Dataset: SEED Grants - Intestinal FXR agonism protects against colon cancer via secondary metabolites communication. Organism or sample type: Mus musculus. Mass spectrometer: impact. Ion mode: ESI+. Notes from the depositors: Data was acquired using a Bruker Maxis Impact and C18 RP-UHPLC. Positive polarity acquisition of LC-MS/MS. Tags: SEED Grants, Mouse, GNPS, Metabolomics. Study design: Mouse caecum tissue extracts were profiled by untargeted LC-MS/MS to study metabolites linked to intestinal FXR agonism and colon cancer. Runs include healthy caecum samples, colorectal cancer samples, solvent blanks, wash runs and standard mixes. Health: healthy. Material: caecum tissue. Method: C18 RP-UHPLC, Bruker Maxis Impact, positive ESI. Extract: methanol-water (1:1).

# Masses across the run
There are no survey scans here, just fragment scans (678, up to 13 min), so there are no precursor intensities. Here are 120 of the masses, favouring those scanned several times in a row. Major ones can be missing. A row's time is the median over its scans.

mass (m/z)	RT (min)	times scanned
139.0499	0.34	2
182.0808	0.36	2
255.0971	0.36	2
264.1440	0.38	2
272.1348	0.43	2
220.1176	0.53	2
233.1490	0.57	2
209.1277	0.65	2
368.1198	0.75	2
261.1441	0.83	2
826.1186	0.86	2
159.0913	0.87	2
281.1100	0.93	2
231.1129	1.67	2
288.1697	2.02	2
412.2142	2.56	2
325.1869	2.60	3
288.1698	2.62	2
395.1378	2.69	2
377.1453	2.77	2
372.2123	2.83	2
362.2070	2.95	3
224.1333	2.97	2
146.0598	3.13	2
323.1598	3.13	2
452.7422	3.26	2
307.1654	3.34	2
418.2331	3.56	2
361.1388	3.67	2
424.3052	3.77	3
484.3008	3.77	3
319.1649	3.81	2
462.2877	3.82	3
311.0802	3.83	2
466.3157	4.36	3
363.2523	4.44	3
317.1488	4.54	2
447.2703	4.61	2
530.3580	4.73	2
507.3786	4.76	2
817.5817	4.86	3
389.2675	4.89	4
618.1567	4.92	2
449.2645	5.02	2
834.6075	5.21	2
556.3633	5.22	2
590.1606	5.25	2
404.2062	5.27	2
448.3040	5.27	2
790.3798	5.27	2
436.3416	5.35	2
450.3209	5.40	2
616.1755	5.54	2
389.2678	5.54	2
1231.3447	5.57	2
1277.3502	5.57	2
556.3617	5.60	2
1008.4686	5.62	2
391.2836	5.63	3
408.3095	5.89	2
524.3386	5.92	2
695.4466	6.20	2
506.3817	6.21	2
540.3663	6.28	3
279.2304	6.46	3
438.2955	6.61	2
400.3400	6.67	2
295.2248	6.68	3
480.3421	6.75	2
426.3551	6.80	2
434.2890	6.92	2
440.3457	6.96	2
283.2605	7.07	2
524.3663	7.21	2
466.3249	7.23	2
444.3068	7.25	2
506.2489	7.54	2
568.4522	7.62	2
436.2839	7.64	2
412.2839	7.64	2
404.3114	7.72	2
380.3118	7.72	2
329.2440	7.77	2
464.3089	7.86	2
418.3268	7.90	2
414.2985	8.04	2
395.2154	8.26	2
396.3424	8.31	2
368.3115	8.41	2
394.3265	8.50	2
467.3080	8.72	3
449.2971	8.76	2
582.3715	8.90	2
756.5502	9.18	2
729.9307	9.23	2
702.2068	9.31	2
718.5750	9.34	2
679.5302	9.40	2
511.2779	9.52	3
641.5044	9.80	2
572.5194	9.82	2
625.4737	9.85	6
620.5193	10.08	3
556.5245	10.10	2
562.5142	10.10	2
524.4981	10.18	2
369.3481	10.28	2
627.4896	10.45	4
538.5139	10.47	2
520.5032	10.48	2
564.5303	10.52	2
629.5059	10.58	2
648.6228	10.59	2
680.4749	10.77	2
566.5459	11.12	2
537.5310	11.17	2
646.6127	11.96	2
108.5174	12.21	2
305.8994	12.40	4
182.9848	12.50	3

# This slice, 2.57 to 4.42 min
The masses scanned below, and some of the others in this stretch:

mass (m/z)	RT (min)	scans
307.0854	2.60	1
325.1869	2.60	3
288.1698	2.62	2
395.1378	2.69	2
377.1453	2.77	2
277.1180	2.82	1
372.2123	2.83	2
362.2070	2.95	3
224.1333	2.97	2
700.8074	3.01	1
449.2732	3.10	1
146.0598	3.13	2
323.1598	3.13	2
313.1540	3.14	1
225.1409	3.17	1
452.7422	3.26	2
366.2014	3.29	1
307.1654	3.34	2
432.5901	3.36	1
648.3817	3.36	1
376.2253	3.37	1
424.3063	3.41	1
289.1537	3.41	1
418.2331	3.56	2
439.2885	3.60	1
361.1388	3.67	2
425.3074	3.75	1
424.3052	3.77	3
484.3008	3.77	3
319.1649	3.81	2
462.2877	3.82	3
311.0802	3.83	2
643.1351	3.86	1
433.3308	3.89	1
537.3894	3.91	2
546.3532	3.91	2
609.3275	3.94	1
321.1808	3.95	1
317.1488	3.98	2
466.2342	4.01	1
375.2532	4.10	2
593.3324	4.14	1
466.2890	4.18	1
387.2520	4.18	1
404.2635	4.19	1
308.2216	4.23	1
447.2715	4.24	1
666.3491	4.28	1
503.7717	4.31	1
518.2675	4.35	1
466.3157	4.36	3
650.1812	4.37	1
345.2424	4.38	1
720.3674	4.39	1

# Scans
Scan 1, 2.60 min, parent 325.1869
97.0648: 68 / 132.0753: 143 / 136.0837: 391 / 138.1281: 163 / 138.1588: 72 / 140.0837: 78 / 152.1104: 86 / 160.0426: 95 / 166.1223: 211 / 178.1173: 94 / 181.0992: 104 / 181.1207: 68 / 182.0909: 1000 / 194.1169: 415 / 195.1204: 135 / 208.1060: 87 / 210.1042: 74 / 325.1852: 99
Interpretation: Fragments with one fitting formula: 138.1281 C9H16N+. Candidate ion formulas, none certain: C15H25N4O4+ 0.49. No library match.

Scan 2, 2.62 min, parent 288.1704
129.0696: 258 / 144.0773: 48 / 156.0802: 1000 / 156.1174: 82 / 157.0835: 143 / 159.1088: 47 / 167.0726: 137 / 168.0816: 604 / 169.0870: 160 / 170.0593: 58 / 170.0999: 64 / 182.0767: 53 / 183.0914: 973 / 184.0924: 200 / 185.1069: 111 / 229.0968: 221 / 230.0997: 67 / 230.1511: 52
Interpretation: Best ion formula, uncertain: C16H22N3O2+.
Peaks:
129.0696: C10H9+
144.0773: C5H10N3O2+
156.0802: C11H10N+
168.0816: C12H10N+
170.0593: C11H8NO+
183.0914: C12H11N2+
185.1069: C12H13N2+
229.0968: C13H13N2O2+ (loss of C3H9N)
230.1511: C15H20NO+ (loss of CH2N2O)

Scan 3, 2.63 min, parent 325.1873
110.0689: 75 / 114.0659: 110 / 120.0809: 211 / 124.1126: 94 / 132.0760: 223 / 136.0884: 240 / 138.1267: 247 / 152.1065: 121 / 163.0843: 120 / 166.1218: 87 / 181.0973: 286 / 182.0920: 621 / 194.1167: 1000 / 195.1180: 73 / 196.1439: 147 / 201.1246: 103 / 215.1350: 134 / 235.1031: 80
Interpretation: Neutral losses: C5H7NO3 to 196.1439. Fragments with one fitting formula: 124.1126 C8H14N+. Formula: undetermined. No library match.

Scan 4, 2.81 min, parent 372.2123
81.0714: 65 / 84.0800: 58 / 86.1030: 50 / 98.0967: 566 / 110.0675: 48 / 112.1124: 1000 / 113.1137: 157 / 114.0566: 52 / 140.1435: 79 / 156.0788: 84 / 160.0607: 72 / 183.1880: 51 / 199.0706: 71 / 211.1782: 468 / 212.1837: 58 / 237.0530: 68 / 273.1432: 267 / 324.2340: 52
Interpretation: Fragments with one fitting formula: 140.1435 C9H18N+, 112.1124 C7H14N+, 98.0967 C6H12N+, 84.0800 C5H10N+. Candidate ion formulas, none certain: C17H30N3O6+ 0.14. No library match.

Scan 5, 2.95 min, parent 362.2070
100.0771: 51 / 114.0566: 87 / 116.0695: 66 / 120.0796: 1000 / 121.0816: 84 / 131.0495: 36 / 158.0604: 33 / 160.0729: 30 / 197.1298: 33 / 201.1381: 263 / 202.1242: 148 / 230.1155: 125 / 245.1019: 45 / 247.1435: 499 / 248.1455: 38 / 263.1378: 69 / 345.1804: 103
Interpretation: Tentatively Val-Phe-Pro, CC(C)C(N)C(=O)NC(Cc1ccccc1)C(=O)N1CCCC1C(=O)O or a related isomer (C19H27N3O4, [M+H]+).
Peaks:
116.0695: C5H10NO2+
120.0796: C8H10N+
201.1381: C13H17N2+
230.1155: C14H16NO2+
247.1435: C14H19N2O2+
263.1378: C14H19N2O3+ (loss of C5H9NO)
345.1804: C19H25N2O4+ (loss of NH3)
Ranked candidates for C19H27N3O4 [M+H]+:
Val-Phe-Pro, CC(C)C(N)C(=O)NC(Cc1ccccc1)C(=O)N1CCCC1C(=O)O, p=7%
Phe-Val-Pro, CC(C)C(NC(=O)C(N)Cc1ccccc1)C(=O)N1CCCC1C(=O)O, p=5%
something else, p=88%

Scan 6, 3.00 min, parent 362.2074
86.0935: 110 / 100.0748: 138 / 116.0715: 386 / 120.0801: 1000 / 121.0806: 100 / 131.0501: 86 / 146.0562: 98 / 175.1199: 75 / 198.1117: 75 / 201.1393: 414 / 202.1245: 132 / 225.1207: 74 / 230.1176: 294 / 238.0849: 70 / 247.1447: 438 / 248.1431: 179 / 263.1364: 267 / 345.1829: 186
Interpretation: Tentatively Val-Phe-Pro, CC(C)C(N)C(=O)NC(Cc1ccccc1)C(=O)N1CCCC1C(=O)O or a related isomer (C19H27N3O4, [M+H]+).
Peaks:
100.0748: C5H10NO+
116.0715: C5H10NO2+
120.0801: C8H10N+
131.0501: C9H7O+
146.0562: C4H8N3O3+
198.1117: C10H16NO3+
201.1393: C13H17N2+
225.1207: C11H17N2O3+
230.1176: C14H16NO2+
247.1447: C14H19N2O2+
248.1431: C18H18N+
263.1364: C14H19N2O3+ (loss of C5H9NO)
Ranked candidates for C19H27N3O4 [M+H]+:
Val-Phe-Pro, CC(C)C(N)C(=O)NC(Cc1ccccc1)C(=O)N1CCCC1C(=O)O, p=7%
Phe-Val-Pro, CC(C)C(NC(=O)C(N)Cc1ccccc1)C(=O)N1CCCC1C(=O)O, p=5%
something else, p=88%

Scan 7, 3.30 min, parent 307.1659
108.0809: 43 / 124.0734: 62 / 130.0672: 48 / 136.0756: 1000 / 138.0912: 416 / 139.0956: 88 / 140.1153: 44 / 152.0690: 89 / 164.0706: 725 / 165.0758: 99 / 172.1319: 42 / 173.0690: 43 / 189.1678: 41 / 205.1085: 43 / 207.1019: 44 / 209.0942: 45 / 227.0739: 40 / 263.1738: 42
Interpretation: Candidate ion formulas, none certain: C16H23N2O4+ 0.10. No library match.

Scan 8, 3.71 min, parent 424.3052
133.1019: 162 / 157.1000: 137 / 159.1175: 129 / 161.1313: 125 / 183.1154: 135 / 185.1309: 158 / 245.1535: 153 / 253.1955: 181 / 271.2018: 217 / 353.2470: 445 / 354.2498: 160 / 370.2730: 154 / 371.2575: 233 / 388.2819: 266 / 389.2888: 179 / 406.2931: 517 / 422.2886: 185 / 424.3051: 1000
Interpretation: Best ion formula, uncertain: C24H42NO5+.
Peaks:
133.1019: C10H13+
157.1000: C12H13+
159.1175: C12H15+
161.1313: C12H17+
183.1154: C14H15+
185.1309: C14H17+
353.2470: C24H33O2+
370.2730: C24H36NO2+ (loss of 3 H2O)
371.2575: C24H35O3+ (loss of 2 H2O + NH3)
388.2819: C24H38NO3+ (loss of 2 H2O)
406.2931: C24H40NO4+ (loss of H2O)
424.3051: C24H42NO5+ precursor
Ranked candidates:
3-alpha-7-beta-12-keto, CC(CCC(=O)O)C1CCC2C3C(O)CC4CC(O)CCC4(C)C3CC(=O)C12C as [M+NH4]+, p=11%
7-Ketodeoxycholic acid, CC(CCC(=O)O)C1CCC2C3C(=O)CC4CC(O)CCC4(C)C3CC(O)C12C as [M+NH4]+, p=7%
CC(CCC(=O)O)C1CCC2C3C(O)CC4CC(O)CC(N)C4(C)C3CC(O)C12C as [M+H]+, p=6%
something else, p=76%

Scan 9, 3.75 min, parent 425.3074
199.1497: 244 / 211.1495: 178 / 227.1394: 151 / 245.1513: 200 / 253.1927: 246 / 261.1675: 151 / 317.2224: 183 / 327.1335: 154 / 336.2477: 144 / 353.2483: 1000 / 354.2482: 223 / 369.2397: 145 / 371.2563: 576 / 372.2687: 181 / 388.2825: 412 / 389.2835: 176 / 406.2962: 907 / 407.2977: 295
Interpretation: Ion formula C24H42NO5+; adduct and structure open. Likely class: Steroids and steroid derivatives. What was isolated is the M+1 isotope of that ion.

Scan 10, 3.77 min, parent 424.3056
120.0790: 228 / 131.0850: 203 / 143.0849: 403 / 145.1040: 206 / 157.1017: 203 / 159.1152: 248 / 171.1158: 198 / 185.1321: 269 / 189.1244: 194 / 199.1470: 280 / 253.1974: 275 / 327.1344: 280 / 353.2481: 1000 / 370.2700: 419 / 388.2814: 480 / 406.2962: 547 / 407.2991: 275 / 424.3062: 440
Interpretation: Best ion formula, uncertain: C24H42NO5+.
Peaks:
120.0790: C8H10N+
131.0850: C10H11+
143.0849: C11H11+
157.1017: C12H13+
159.1152: C12H15+
171.1158: C13H15+
185.1321: C14H17+
189.1244: C13H17O+
199.1470: C15H19+
353.2481: C24H33O2+
370.2700: C24H36NO2+ (loss of 3 H2O)
388.2814: C24H38NO3+ (loss of 2 H2O)
406.2962: C24H40NO4+ (loss of H2O)
424.3062: C24H42NO5+ precursor
Ranked candidates:
CC(CCC(=O)O)C1CCC2C3C(O)CC4CC(O)CC(N)C4(C)C3CC(O)C12C as [M+H]+, p=5%
7-Ketodeoxycholic acid, CC(CCC(=O)O)C1CCC2C3C(=O)CC4CC(O)CCC4(C)C3CC(O)C12C as [M+NH4]+, p=4%
3-alpha-7-beta-12-keto, CC(CCC(=O)O)C1CCC2C3C(O)CC4CC(O)CCC4(C)C3CC(=O)C12C as [M+NH4]+, p=3%
something else, p=88%

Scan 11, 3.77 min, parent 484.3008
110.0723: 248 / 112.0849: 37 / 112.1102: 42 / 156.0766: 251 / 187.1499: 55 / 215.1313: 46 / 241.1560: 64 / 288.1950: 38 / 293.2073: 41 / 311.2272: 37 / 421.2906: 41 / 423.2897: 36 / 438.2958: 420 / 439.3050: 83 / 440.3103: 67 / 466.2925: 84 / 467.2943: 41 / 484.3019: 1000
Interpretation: Neutral losses: H2O to 466.2925, CO2 to 440.3103, CH2O2 to 438.2958. Candidate ion formulas, none certain: C24H42N3O7+ 0.52. Top candidate: [M+H]+ of C24H41N3O7. Assuming C24H42N3O7+: peaks explained: 466.2925 C24H40N3O6+, 440.3103 C23H42N3O5+, 438.2958 C23H40N3O5+, 288.1950 C18H26NO2+, 156.0766 C6H10N3O2+, 112.1102 C7H14N+, 112.0849 C5H10N3+. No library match.

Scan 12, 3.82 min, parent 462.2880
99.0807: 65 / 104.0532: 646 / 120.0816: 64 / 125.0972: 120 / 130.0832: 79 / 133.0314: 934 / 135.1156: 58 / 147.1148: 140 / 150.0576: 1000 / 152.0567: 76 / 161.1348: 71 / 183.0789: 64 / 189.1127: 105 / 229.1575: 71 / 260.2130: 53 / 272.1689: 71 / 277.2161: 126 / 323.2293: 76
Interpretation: Best ion formula, uncertain: C23H44NO6S+.
Peaks:
99.0807: C6H11O+
104.0532: C4H10NS+
120.0816: C8H10N+
133.0314: C5H9O2S+
135.1156: C10H15+
147.1148: C11H15+
150.0576: C5H12NO2S+
161.1348: C9H21S+
183.0789: C13H11O+
189.1127: C9H17O4+
229.1575: C16H21O+
272.1689: C14H26NO2S+

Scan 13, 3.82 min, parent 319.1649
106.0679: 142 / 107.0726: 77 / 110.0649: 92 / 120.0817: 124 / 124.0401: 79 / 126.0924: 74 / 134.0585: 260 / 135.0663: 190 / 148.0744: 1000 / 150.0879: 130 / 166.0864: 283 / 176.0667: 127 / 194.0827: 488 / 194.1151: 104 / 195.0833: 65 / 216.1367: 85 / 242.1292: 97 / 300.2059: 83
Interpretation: Ion C17H23N2O4+, likely [M+H]+ of C17H22N2O4; structure open. This scan alone may not settle the call.
Peaks:
120.0817: C8H10N+
124.0401: C6H6NO2+
134.0585: C8H8NO+
148.0744: C9H10NO+
166.0864: C9H12NO2+
194.1151: C11H16NO2+
216.1367: C14H18NO+

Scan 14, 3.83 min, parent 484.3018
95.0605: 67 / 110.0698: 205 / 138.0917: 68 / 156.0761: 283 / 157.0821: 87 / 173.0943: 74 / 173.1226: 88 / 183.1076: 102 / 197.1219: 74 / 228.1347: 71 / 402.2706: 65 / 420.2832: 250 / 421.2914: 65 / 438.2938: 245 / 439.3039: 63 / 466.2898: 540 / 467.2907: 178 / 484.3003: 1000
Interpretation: Neutral losses: H2O to 466.2898, CH2O2 to 438.2938, CH2O2 + H2O to 420.2832. Fragments with one fitting formula: 95.0605 C5H7N2+. Formula: undetermined. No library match.

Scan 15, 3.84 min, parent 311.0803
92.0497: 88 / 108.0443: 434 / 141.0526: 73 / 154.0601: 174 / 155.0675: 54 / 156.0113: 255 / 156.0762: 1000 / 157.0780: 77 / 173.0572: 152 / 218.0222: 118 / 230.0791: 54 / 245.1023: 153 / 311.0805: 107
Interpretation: Likely Sulfadimethoxine, COc1cc(NS(=O)(=O)c2ccc(N)cc2)nc(OC)n1 (C12H14N4O4S, [M+H]+).
Peaks:
92.0497: C6H6N+
108.0443: C6H6NO+
154.0601: C6H8N3O2+
156.0113: C6H6NO2S+
156.0762: C6H10N3O2+
218.0222: C6H8N3O4S+ (loss of C6H7N)
245.1023: C12H13N4O2+ (loss of H2O2S)
311.0805: C12H15N4O4S+ precursor
Ranked candidates for C12H14N4O4S [M+H]+:
Sulfadimethoxine, COc1cc(NS(=O)(=O)c2ccc(N)cc2)nc(OC)n1, p=78%
sulphamoprine, COc1cc(OC)nc(NS(=O)(=O)c2ccc(N)cc2)n1, p=9%
Sulfadoxine, COc1ncnc(NS(=O)(=O)c2ccc(N)cc2)c1OC, p=5%
something else, p=8%

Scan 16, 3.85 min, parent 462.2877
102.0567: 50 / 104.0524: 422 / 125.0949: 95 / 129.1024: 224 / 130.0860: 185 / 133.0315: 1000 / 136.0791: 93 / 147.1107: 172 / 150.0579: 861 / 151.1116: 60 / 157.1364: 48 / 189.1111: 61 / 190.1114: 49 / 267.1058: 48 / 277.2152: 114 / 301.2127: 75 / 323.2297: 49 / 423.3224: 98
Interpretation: Best ion formula, uncertain: C23H44NO6S+. This scan alone may not settle the call.
Peaks:
104.0524: C4H10NS+
125.0949: C8H13O+
130.0860: C6H12NO2+
133.0315: C5H9O2S+
136.0791: C5H14NOS+
150.0579: C5H12NO2S+
151.1116: C10H15O+
189.1111: C9H17O4+
301.2127: C20H29O2+

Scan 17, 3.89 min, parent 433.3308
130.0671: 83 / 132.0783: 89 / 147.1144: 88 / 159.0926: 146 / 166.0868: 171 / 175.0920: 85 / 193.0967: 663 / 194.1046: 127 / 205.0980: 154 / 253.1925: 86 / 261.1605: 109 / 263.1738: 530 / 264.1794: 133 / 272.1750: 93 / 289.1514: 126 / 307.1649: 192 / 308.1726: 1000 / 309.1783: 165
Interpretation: Best ion formula, uncertain: C27H45O4+. The call may need more than this one scan. Some main peaks are unassigned, so the spectrum may be mixed.

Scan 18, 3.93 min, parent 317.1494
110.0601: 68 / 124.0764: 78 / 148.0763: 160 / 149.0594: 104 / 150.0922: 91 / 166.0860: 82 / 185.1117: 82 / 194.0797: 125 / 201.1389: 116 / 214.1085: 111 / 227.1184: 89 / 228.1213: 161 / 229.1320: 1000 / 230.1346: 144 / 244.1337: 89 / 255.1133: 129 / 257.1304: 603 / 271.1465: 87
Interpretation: Ion C17H21N2O4+, likely [M+H]+ of C17H20N2O4; structure open.
Peaks:
110.0601: C6H8NO+
124.0764: C7H10NO+
148.0763: C9H10NO+
149.0594: C9H9O2+
150.0922: C9H12NO+
166.0860: C9H12NO2+
194.0797: C10H12NO3+
201.1389: C13H17N2+
227.1184: C14H15N2O+ (loss of C3H6O3)
228.1213: C11H18NO4+ (loss of C6H3N)
229.1320: C14H17N2O+ (loss of C3H4O3)
244.1337: C15H18NO2+ (loss of C2H3NO2)
255.1133: C15H15N2O2+ (loss of C2H6O2)

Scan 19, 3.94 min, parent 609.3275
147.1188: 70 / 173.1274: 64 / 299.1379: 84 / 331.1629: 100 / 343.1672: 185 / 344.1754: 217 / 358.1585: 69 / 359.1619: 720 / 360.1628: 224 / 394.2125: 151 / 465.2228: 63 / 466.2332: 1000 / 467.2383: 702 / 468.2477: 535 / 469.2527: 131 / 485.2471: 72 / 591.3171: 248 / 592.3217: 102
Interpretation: Ion C33H45N4O7+, likely [M+H]+ of C33H44N4O7; structure open. Likely class: Tetrapyrroles and derivatives.
Peaks:
173.1274: C8H17N2O2+
299.1379: C17H19N2O3+
343.1672: C24H23O2+
344.1754: C22H22N3O+
358.1585: C15H24N3O7+
394.2125: C23H28N3O3+
465.2228: C28H33O6+
467.2383: C28H35O6+
485.2471: C28H37O7+
591.3171: C33H43N4O6+ (loss of H2O)

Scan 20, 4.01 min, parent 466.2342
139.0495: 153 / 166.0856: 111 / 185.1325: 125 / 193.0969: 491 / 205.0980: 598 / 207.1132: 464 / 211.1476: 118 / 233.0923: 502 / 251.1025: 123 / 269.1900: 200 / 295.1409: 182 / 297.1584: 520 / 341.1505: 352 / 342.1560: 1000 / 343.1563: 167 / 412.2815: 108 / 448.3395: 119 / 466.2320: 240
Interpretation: Best ion formula, uncertain: C26H32N3O5+. This scan alone may not settle the call.
Peaks:
139.0495: C6H7N2O2+
166.0856: C9H12NO2+
185.1325: C14H17+
193.0969: C10H13N2O2+
207.1132: C11H15N2O2+
211.1476: C16H19+
233.0923: C12H13N2O3+
251.1025: C12H15N2O4+
269.1900: C19H25O+
295.1409: C18H19N2O2+
297.1584: C18H21N2O2+
466.2320: C26H32N3O5+ precursor

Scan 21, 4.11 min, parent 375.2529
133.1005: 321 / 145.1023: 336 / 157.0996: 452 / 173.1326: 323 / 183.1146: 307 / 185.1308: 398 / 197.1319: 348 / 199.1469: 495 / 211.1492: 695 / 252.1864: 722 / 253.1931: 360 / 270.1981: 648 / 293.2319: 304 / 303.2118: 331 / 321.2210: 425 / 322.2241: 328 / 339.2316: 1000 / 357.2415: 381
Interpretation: Best ion formula, uncertain: C23H35O4+.
Peaks:
133.1005: C10H13+
157.0996: C12H13+
173.1326: C13H17+
183.1146: C14H15+
185.1308: C14H17+
197.1319: C15H17+
199.1469: C15H19+
211.1492: C16H19+
253.1931: C19H25+
303.2118: C23H27+
321.2210: C23H29O+ (loss of 3 H2O)
339.2316: C23H31O2+ (loss of 2 H2O)
357.2415: C23H33O3+ (loss of H2O)

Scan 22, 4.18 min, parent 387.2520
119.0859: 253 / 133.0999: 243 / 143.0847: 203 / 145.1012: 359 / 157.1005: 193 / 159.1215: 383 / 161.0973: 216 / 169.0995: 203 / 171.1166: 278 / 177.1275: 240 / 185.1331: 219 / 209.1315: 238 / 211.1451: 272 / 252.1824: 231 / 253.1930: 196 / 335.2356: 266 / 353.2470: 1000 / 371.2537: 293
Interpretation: Ion formula C24H35O4+; adduct and structure open.
Peaks:
119.0859: C9H11+
133.0999: C10H13+
143.0847: C11H11+
145.1012: C11H13+
157.1005: C12H13+
169.0995: C13H13+
171.1166: C13H15+
177.1275: C12H17O+
185.1331: C14H17+
209.1315: C16H17+
211.1451: C16H19+
253.1930: C19H25+

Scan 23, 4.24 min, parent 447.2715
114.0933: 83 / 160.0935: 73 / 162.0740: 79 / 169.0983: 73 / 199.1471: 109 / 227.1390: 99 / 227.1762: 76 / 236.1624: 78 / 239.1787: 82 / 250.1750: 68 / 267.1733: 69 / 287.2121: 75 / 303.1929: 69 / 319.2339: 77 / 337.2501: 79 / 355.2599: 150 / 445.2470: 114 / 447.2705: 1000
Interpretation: Best ion formula, uncertain: C24H40NaO6+. This scan alone may not settle the call.
Peaks:
199.1471: C15H19+
227.1390: C14H20NaO+
239.1787: C18H23+
267.1733: C17H24NaO+
337.2501: C22H34NaO+
447.2705: C24H40NaO6+ precursor
Ranked candidates for C24H40O6 [M+Na]+:
CC(CCC(=O)O)C1CCC2C3C(O)C(O)C4CC(O)CCC4(C)C3CC(O)C12C, p=8%
4,5-di-O-acetyl hygrophorone A14, CCCCCCCCCCCCCCC(OC(C)=O)C1(O)C(=O)C=CC1OC(C)=O, p=6%
1beta-Hydroxycholic acid, CC(CCC(=O)O)C1CCC2C3C(O)CC4CC(O)CC(O)C4(C)C3CC(O)C12C, p=4%
something else, p=82%

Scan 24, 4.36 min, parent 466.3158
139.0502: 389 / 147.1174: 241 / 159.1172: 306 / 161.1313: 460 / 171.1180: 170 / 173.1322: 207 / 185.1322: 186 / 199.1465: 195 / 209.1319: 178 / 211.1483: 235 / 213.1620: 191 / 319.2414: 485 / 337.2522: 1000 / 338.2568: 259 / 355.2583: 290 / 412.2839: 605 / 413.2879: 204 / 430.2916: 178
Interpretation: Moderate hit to glycohyocholic acid, CC(CCC(=O)NCC(=O)O)C1CCC2C3C(O)C(O)C4CC(O)CCC4(C)C3CCC12C; C26H43NO6 as [M+H]+. The formula is firmer than the structure.
Peaks:
147.1174: C11H15+
159.1172: C12H15+
161.1313: C12H17+
173.1322: C13H17+
185.1322: C14H17+
199.1465: C15H19+
209.1319: C16H17+
211.1483: C16H19+
213.1620: C16H21+
319.2414: C24H31+
337.2522: C24H33O+
355.2583: C24H35O2+
412.2839: C26H38NO3+ (loss of 3 H2O)
430.2916: C26H40NO4+ (loss of 2 H2O)

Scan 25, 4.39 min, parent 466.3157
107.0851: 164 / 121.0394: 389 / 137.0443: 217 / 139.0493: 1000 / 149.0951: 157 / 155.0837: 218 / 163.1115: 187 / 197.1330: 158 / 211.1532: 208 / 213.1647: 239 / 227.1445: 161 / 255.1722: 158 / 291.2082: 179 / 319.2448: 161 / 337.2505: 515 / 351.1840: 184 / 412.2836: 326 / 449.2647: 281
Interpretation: Best ion formula, uncertain: C26H44NO6+.
Peaks:
107.0851: C8H11+
137.0443: C4H9O5+
149.0951: C10H13O+
155.0837: C12H11+
163.1115: C11H15O+
197.1330: C15H17+
213.1647: C16H21+
255.1722: C18H23O+
319.2448: C17H35O5+
337.2505: C24H33O+
412.2836: C26H38NO3+ (loss of 3 H2O)

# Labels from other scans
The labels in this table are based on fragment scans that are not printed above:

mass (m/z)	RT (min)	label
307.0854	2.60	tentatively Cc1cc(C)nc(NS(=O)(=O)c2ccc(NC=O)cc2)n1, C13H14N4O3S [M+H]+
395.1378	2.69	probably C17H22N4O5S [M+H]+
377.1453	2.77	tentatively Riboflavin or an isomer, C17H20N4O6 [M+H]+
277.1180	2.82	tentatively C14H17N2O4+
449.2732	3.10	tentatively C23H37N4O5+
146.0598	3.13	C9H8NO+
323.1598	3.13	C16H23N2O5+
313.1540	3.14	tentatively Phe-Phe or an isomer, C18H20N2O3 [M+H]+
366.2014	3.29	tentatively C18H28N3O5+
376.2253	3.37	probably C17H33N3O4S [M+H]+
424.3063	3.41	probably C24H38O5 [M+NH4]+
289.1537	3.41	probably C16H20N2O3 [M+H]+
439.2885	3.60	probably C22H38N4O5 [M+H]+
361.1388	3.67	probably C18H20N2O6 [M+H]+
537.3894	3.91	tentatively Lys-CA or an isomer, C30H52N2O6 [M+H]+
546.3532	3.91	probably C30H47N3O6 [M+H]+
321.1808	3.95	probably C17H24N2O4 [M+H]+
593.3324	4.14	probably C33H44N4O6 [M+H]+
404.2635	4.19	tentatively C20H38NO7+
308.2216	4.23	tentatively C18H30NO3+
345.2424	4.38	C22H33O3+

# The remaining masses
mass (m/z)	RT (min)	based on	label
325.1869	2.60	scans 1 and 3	not assigned
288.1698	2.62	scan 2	tentatively C16H22N3O2+
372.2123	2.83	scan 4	not assigned
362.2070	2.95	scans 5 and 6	tentatively Val-Phe-Pro or an isomer, C19H27N3O4 [M+H]+
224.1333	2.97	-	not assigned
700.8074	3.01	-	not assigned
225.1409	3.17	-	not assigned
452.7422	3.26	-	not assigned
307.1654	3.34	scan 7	not assigned
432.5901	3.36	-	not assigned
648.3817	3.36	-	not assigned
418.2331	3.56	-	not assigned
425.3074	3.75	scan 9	perhaps an isotope peak of C24H42NO5+
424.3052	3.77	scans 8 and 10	tentatively C24H42NO5+
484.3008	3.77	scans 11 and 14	not assigned
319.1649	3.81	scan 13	probably C17H22N2O4 [M+H]+
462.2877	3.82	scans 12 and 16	tentatively C23H44NO6S+
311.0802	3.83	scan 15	likely Sulfadimethoxine, C12H14N4O4S [M+H]+, often an added standard
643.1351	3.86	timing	probably [2M+Na]+ of the molecule that gives 311.0802 (likely Sulfadimethoxine), often an added standard
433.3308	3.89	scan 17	tentatively C27H45O4+ (the spectrum may be mixed)
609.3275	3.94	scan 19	probably C33H44N4O7 [M+H]+
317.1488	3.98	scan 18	probably C17H20N2O4 [M+H]+
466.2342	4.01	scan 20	tentatively C26H32N3O5+
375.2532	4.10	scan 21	tentatively C23H35O4+
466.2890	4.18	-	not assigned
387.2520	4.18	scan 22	C24H35O4+
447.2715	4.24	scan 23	tentatively C24H40NaO6+
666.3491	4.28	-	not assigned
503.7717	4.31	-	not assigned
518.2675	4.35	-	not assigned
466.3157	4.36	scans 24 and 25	tentatively glycohyocholic acid or an isomer, C26H43NO6 [M+H]+
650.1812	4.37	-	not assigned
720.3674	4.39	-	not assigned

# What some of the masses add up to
- At 3.83 min, 2 masses probably come from one molecule, likely Sulfadimethoxine (C12H14N4O4S), often an added standard: 311.0802 [M+H]+ and 643.1351 [2M+Na]+.